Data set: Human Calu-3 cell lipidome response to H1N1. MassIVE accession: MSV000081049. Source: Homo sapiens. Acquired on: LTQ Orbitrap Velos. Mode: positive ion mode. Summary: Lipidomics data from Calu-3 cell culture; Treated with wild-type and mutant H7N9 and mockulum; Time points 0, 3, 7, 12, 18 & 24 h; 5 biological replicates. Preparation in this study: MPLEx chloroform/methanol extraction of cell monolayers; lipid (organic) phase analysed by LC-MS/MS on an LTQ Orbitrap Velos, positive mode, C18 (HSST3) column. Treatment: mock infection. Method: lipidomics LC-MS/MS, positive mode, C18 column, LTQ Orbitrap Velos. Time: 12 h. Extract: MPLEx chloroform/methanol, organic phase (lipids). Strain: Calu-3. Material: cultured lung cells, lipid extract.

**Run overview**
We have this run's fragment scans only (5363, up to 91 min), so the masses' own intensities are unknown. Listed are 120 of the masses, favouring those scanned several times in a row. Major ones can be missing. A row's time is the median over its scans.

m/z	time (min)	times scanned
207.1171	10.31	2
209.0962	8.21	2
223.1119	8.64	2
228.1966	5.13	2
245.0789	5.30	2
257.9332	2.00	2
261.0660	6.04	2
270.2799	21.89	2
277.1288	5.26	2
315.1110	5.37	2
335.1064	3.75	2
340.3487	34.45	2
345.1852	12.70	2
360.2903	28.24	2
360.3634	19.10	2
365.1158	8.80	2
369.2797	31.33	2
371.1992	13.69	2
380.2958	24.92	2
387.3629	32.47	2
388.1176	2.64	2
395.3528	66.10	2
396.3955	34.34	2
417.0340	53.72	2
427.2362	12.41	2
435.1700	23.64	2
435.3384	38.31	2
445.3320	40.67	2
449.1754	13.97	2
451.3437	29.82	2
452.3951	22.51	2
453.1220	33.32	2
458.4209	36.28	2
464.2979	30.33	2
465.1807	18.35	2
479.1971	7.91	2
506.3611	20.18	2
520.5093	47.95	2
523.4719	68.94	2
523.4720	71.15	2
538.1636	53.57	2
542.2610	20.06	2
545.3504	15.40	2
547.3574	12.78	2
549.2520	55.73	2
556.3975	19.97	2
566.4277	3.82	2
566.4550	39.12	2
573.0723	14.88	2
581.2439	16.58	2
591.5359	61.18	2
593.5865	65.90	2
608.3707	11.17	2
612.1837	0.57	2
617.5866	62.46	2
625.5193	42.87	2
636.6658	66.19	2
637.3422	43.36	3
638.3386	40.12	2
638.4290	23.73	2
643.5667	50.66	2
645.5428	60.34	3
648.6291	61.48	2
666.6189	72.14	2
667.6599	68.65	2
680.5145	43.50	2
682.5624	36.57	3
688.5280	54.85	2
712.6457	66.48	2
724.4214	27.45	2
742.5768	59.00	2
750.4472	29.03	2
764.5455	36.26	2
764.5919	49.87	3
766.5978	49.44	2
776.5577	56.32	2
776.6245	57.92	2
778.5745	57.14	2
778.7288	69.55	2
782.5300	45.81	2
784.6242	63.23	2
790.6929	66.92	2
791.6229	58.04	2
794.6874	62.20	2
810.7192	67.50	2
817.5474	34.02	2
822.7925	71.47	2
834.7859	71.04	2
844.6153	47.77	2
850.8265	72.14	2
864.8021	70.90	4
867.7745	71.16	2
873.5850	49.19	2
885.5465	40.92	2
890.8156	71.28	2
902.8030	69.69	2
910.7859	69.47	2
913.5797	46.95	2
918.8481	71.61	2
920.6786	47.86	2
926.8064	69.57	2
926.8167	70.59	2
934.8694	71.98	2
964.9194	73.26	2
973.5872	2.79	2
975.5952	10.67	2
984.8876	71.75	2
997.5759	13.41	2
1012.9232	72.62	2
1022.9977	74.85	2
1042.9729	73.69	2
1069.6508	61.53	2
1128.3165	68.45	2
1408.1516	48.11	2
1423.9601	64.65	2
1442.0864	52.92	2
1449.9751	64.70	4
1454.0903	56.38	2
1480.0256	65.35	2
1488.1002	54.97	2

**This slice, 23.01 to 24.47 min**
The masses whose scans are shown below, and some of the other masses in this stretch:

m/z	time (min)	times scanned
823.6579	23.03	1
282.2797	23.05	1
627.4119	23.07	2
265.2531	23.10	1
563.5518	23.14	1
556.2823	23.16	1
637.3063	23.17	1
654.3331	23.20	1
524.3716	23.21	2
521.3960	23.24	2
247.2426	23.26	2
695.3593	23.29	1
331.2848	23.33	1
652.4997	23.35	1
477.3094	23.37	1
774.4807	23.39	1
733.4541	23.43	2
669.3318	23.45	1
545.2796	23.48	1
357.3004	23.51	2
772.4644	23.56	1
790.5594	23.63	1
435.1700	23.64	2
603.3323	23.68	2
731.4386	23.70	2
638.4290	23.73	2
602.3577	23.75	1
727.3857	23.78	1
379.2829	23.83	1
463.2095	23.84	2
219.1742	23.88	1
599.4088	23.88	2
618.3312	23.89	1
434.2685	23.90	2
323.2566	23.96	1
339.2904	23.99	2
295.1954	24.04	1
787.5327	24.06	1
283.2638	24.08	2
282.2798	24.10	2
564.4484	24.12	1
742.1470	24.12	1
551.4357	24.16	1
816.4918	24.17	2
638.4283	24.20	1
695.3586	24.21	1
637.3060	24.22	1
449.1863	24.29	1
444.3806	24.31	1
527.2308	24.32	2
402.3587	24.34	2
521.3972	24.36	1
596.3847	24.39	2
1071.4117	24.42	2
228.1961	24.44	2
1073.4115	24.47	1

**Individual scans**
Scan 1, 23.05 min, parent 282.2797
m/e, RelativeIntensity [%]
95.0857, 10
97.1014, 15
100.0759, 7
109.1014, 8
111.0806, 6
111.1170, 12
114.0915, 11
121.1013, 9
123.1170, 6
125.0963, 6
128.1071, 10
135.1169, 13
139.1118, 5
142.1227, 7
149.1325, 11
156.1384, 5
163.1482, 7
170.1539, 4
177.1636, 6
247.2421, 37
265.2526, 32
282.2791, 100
Tentatively the lipid FA 18:1 amide (C18H35NO, [M+H]+). Confidence 0.61.
Peak formulas, by exact mass: 282.2791 C18H36NO+ (precursor); 265.2526 C18H33O+; 247.2421 C18H31+; 170.1539 C10H20NO+; 156.1384 C9H18NO+; 149.1325 C11H17+; 142.1227 C8H16NO+; 139.1118 C9H15O+; 135.1169 C10H15+; 128.1071 C7H14NO+; 125.0963 C8H13O+; 123.1170 C9H15+; 121.1013 C9H13+; 114.0915 C6H12NO+; 111.1170 C8H15+; 111.0806 C7H11O+; 109.1014 C8H13+; 100.0759 C5H10NO+; 97.1014 C7H13+; 95.0857 C7H11+

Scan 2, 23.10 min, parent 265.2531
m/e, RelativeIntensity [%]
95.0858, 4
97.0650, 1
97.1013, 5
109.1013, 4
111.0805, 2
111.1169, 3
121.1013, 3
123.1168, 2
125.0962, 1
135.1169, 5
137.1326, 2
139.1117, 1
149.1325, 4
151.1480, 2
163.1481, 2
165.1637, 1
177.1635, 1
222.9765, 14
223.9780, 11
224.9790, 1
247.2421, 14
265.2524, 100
The ion is C18H33O+. Confidence 1.00. Likely class: Fatty Acyls.
Peak formulas, by exact mass: 265.2524 C18H33O+ (precursor); 247.2421 C18H31+; 177.1635 C13H21+; 165.1637 C12H21+; 163.1481 C12H19+; 151.1480 C11H19+; 149.1325 C11H17+; 139.1117 C9H15O+; 137.1326 C10H17+; 135.1169 C10H15+; 125.0962 C8H13O+; 123.1168 C9H15+; 121.1013 C9H13+; 111.1169 C8H15+; 111.0805 C7H11O+; 109.1013 C8H13+; 97.1013 C7H13+; 97.0650 C6H9O+; 95.0858 C7H11+

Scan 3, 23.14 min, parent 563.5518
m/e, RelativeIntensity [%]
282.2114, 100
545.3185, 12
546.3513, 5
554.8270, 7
Best ion formula, uncertain: C36H71N2O2+. This ion alone may not settle the call.

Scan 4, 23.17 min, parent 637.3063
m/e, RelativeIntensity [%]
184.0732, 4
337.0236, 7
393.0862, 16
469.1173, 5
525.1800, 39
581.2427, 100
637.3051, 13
Best ion formula, uncertain: C33H51O8P2+. This ion alone may not settle the call. Confidence 0.72.
Peak formulas, by exact mass: 637.3051 C33H51O8P2+ (precursor); 581.2427 C29H43O8P2+; 525.1800 C25H35O8P2+; 469.1173 C21H27O8P2+; 393.0862 C15H23O8P2+; 337.0236 C11H15O8P2+

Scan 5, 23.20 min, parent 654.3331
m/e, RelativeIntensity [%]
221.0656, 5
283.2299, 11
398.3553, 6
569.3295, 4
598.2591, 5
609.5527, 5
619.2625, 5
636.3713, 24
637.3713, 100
Best ion formula, uncertain: C33H54NO8P2+. A better scan would help confirm this.

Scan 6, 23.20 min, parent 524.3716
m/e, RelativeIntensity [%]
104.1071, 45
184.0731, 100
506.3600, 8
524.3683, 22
[M+H]+ of LPC 18:0, C26H54NO7P (rule-based lipid annotation).
Peak formulas, by exact mass: 524.3683 C26H55NO7P+ (precursor); 506.3600 C26H53NO6P+; 184.0731 C5H15NO4P+; 104.1071 C5H14NO+

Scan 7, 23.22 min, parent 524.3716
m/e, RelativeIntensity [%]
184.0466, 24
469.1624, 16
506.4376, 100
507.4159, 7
Best ion formula, uncertain: C26H55NO7P+. Some main peaks are unassigned, so the spectrum may be mixed.

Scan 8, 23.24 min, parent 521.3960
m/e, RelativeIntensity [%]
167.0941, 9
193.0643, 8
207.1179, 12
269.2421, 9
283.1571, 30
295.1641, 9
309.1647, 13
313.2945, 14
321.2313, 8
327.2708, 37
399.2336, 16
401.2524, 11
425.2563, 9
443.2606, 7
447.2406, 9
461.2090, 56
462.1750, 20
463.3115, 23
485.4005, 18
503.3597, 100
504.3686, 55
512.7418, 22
Best ion formula, uncertain: C30H53N2O5+.

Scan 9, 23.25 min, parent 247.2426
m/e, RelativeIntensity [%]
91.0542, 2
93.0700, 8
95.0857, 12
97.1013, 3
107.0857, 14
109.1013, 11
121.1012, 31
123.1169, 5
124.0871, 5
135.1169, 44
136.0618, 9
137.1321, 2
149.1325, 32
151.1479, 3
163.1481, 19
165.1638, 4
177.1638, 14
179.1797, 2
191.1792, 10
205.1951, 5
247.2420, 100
The ion is C18H31+. Confidence 1.00.
Peak formulas, by exact mass: 247.2420 C18H31+ (precursor); 205.1951 C15H25+; 191.1792 C14H23+; 179.1797 C13H23+; 177.1638 C13H21+; 165.1638 C12H21+; 163.1481 C12H19+; 151.1479 C11H19+; 149.1325 C11H17+; 137.1321 C10H17+; 135.1169 C10H15+; 123.1169 C9H15+; 121.1012 C9H13+; 109.1013 C8H13+; 107.0857 C8H11+; 97.1013 C7H13+; 95.0857 C7H11+; 93.0700 C7H9+; 91.0542 C7H7+

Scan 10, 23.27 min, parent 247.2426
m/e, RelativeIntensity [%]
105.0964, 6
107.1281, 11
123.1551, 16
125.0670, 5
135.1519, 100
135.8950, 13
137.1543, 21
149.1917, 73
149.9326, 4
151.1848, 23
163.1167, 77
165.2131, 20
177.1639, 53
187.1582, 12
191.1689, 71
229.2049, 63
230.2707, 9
The ion is C18H31+. A better scan would help confirm this. Some main peaks are unassigned, so the spectrum may be mixed.

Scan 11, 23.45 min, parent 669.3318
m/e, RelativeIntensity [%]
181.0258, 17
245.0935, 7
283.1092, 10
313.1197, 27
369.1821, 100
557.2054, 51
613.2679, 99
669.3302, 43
Mass differences fit C4H8 to 613.2679. Tentative formulas, best first: C41H46N2NaO5+, score 0.29.

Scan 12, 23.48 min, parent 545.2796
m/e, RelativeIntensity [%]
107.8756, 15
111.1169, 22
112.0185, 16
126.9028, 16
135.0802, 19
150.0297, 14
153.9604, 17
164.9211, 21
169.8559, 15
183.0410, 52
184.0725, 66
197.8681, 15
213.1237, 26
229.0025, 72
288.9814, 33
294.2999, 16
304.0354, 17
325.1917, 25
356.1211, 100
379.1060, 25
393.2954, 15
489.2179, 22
Mass differences fit C4H8 to 489.2179. Fragments with one fitting formula: 150.0297 C6H4N3O2+, 111.1169 C8H15+.

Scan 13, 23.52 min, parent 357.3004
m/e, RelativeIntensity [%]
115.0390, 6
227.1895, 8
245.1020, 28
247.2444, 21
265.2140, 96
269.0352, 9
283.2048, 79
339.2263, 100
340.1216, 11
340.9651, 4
The ion is C21H41O4+. A better scan would help confirm this. Some main peaks are unassigned, so the spectrum may be mixed.

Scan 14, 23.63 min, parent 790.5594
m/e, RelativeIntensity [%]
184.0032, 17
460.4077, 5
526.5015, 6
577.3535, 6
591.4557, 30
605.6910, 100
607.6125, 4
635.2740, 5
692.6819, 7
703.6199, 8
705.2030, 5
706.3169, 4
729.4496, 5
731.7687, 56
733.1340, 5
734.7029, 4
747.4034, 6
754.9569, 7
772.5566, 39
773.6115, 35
Best ion formula, uncertain: C42H81NO10P+. A better scan would help confirm this. Some main peaks are unassigned, so the spectrum may be mixed.

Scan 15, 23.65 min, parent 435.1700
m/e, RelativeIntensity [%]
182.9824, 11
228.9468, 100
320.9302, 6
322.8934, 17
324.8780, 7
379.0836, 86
Best ion formula, uncertain: C19H33O7P2+. A better scan would help confirm this.

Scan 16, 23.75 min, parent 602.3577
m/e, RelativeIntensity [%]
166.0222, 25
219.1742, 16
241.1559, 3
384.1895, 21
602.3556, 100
Likely Cn1c(=O)n(Cc2cc(C(C)(C)C)c(O)c(C(C)(C)C)c2)c(=O)n(Cc2cc(C(C)(C)C)c(O)c(C(C)(C)C)c2)c1=O (C34H49N3O5, [M+Na]+). Confidence 0.77. Likely class: Benzene and substituted derivatives.
Structure candidates for C34H49N3O5 [M+Na]+, most likely first: Cn1c(=O)n(Cc2cc(C(C)(C)C)c(O)c(C(C)(C)C)c2)c(=O)n(Cc2cc(C(C)(C)C)c(O)c(C(C)(C)C)c2)c1=O, p=0.77; none of these, p=0.23
Peak formulas, by exact mass: 602.3556 C34H49N3NaO5+ (precursor); 384.1895 C19H27N3NaO4+; 219.1742 C15H23O+; 166.0222 C4H5N3NaO3+

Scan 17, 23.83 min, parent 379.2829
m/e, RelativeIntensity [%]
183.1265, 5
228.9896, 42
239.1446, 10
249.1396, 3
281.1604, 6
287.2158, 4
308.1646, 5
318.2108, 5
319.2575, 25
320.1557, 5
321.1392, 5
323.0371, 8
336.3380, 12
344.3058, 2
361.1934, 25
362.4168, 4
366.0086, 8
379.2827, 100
Best ion formula, uncertain: C21H40NaO4+. This ion alone may not settle the call. Some main peaks are unassigned, so the spectrum may be mixed.

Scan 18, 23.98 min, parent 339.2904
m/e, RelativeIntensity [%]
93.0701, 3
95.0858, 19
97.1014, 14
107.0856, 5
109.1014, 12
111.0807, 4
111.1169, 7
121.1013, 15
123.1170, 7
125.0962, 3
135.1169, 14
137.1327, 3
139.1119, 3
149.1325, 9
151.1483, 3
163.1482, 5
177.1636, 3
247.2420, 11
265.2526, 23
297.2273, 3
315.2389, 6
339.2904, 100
Lipid MG 18:1 (C21H40O4, [M+H-H2O]+), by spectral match.
Peak formulas, by exact mass: 339.2904 C21H39O3+ (precursor); 265.2526 C18H33O+; 247.2420 C18H31+; 177.1636 C13H21+; 163.1482 C12H19+; 151.1483 C11H19+; 149.1325 C11H17+; 139.1119 C9H15O+; 137.1327 C10H17+; 135.1169 C10H15+; 125.0962 C8H13O+; 123.1170 C9H15+; 121.1013 C9H13+; 111.1169 C8H15+; 111.0807 C7H11O+; 109.1014 C8H13+; 107.0856 C8H11+; 97.1014 C7H13+; 95.0858 C7H11+; 93.0701 C7H9+

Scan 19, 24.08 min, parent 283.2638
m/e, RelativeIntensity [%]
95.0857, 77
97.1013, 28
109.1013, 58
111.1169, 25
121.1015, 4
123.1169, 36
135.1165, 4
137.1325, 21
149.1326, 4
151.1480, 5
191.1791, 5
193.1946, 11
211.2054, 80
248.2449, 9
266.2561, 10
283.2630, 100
The ion is C18H35O2+. Confidence 1.00.
Peak formulas, by exact mass: 283.2630 C18H35O2+ (precursor); 211.2054 C14H27O+; 193.1946 C14H25+; 151.1480 C11H19+; 149.1326 C11H17+; 137.1325 C10H17+; 135.1165 C10H15+; 123.1169 C9H15+; 121.1015 C9H13+; 111.1169 C8H15+; 109.1013 C8H13+; 97.1013 C7H13+; 95.0857 C7H11+

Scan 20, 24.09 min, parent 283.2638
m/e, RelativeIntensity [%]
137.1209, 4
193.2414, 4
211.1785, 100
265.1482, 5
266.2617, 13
Best ion formula, uncertain: C18H35O2+. Some main peaks are unassigned, so the spectrum may be mixed.

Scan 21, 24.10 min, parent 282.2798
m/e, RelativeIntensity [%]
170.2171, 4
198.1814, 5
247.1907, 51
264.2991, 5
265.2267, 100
Best ion formula, uncertain: C18H36NO+. A better scan would help confirm this. Some main peaks are unassigned, so the spectrum may be mixed.

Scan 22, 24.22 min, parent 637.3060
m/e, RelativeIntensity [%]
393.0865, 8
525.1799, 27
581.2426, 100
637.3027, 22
Mass differences fit C4H8 to 581.2426. Tentative formulas, best first: C29H49O15+, score 0.58. The first would be C29H48O15 as [M+H]+. Under C29H49O15+: fragment formulas: 581.2426 C25H41O15+, 525.1799 C21H33O15+, 393.0865 C11H21O15+.

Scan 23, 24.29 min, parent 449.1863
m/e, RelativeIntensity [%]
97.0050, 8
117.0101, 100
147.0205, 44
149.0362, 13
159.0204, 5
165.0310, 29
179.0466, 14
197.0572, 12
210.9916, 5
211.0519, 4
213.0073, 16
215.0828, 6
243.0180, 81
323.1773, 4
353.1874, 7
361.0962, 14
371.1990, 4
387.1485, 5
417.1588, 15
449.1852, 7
Best ion formula, uncertain: C20H35O7P2+. Confidence 0.58.
Peak formulas, by exact mass: 449.1852 C20H35O7P2+ (precursor); 417.1588 C19H31O6P2+; 387.1485 C18H29O5P2+; 361.0962 C15H23O6P2+; 353.1874 C19H30O4P+; 323.1773 C18H28O3P+; 243.0180 C6H13O6P2+; 215.0828 C10H16O3P+; 213.0073 C5H11O5P2+; 211.0519 C10H12O3P+; 210.9916 C5H9O5P2+; 179.0466 C6H12O4P+; 165.0310 C5H10O4P+; 159.0204 C6H8O3P+; 149.0362 C5H10O3P+; 147.0205 C5H8O3P+; 97.0050 CH6O3P+

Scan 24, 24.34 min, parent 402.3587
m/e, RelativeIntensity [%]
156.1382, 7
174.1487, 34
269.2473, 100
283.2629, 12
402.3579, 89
Likely formula C23H47NO4 ([M+H]+, ion C23H48NO4+). Confidence 0.96.
Peak formulas, by exact mass: 402.3579 C23H48NO4+ (precursor); 283.2629 C18H35O2+; 269.2473 C17H33O2+; 174.1487 C9H20NO2+; 156.1382 C9H18NO+

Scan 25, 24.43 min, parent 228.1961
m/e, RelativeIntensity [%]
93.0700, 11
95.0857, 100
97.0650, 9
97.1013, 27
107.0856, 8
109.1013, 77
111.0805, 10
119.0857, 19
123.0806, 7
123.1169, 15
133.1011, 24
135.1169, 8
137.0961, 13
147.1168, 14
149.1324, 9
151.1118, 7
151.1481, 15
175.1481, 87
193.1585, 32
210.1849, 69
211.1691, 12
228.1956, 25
The ion is C13H26NO2+. Confidence 1.00.
Peak formulas, by exact mass: 228.1956 C13H26NO2+ (precursor); 211.1691 C13H23O2+; 210.1849 C13H24NO+; 193.1585 C13H21O+; 175.1481 C13H19+; 151.1481 C11H19+; 151.1118 C10H15O+; 149.1324 C11H17+; 147.1168 C11H15+; 135.1169 C10H15+; 133.1011 C10H13+; 123.1169 C9H15+; 123.0806 C8H11O+; 119.0857 C9H11+; 111.0805 C7H11O+; 109.1013 C8H13+; 107.0856 C8H11+; 97.1013 C7H13+; 97.0650 C6H9O+; 95.0857 C7H11+; 93.0700 C7H9+

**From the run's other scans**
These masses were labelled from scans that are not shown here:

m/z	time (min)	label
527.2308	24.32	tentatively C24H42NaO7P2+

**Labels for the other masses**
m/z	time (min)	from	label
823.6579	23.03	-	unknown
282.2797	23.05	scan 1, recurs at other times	tentatively FA 18:1 amide, C18H35NO [M+H]+, usually a lab contaminant (perhaps background, or a peak's tail)
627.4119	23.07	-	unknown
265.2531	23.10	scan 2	C18H33O+
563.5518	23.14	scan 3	tentatively C36H71N2O2+
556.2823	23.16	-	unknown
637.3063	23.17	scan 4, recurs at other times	tentatively C33H51O8P2+ (perhaps background, or a peak's tail)
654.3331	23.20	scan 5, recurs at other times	tentatively C33H54NO8P2+ (perhaps background, or a peak's tail)
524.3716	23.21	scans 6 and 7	LPC 18:0, C26H54NO7P [M+H]+
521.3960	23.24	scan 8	tentatively C30H53N2O5+
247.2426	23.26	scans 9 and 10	C18H31+
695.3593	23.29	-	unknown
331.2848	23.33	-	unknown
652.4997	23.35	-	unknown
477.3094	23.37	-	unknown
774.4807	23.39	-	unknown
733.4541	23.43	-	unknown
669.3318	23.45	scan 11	unknown
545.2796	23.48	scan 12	unknown
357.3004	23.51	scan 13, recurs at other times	probably C21H41O4+ (the spectrum may be mixed) (perhaps background, or a peak's tail)
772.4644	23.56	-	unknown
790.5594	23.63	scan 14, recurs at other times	tentatively C42H81NO10P+ (the spectrum may be mixed) (perhaps background, or a peak's tail)
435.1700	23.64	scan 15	tentatively C19H33O7P2+
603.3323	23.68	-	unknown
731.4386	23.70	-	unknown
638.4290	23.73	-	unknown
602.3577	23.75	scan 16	likely Cn1c(=O)n(Cc2cc(C(C)(C)C)c(O)c(C(C)(C)C)c2)c(=O)n(Cc2cc(C(C)(C)C)c(O)c(C(C)(C)C)c2)c1=O, C34H49N3O5 [M+Na]+, usually a lab contaminant
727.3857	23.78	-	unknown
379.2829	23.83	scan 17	tentatively C21H40NaO4+ (the spectrum may be mixed)
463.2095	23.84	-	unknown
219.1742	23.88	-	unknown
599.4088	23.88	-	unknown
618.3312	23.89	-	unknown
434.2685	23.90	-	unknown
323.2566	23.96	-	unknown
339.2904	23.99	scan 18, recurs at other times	putatively MG 18:1, C21H40O4 [M+H-H2O]+ (perhaps background, or a peak's tail)
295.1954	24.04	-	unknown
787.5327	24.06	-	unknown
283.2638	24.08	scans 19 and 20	C18H35O2+
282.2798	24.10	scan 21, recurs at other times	tentatively C18H36NO+ (the spectrum may be mixed) (perhaps background, or a peak's tail)
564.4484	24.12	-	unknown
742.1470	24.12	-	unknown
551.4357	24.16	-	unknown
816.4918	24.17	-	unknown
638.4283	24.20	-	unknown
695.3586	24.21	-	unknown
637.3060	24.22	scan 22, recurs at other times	unknown (perhaps background, or a peak's tail)
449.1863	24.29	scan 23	tentatively C20H35O7P2+
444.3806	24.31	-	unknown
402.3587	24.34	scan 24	probably C23H47NO4 [M+H]+
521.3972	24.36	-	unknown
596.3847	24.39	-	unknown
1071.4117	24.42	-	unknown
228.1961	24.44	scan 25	C13H26NO2+
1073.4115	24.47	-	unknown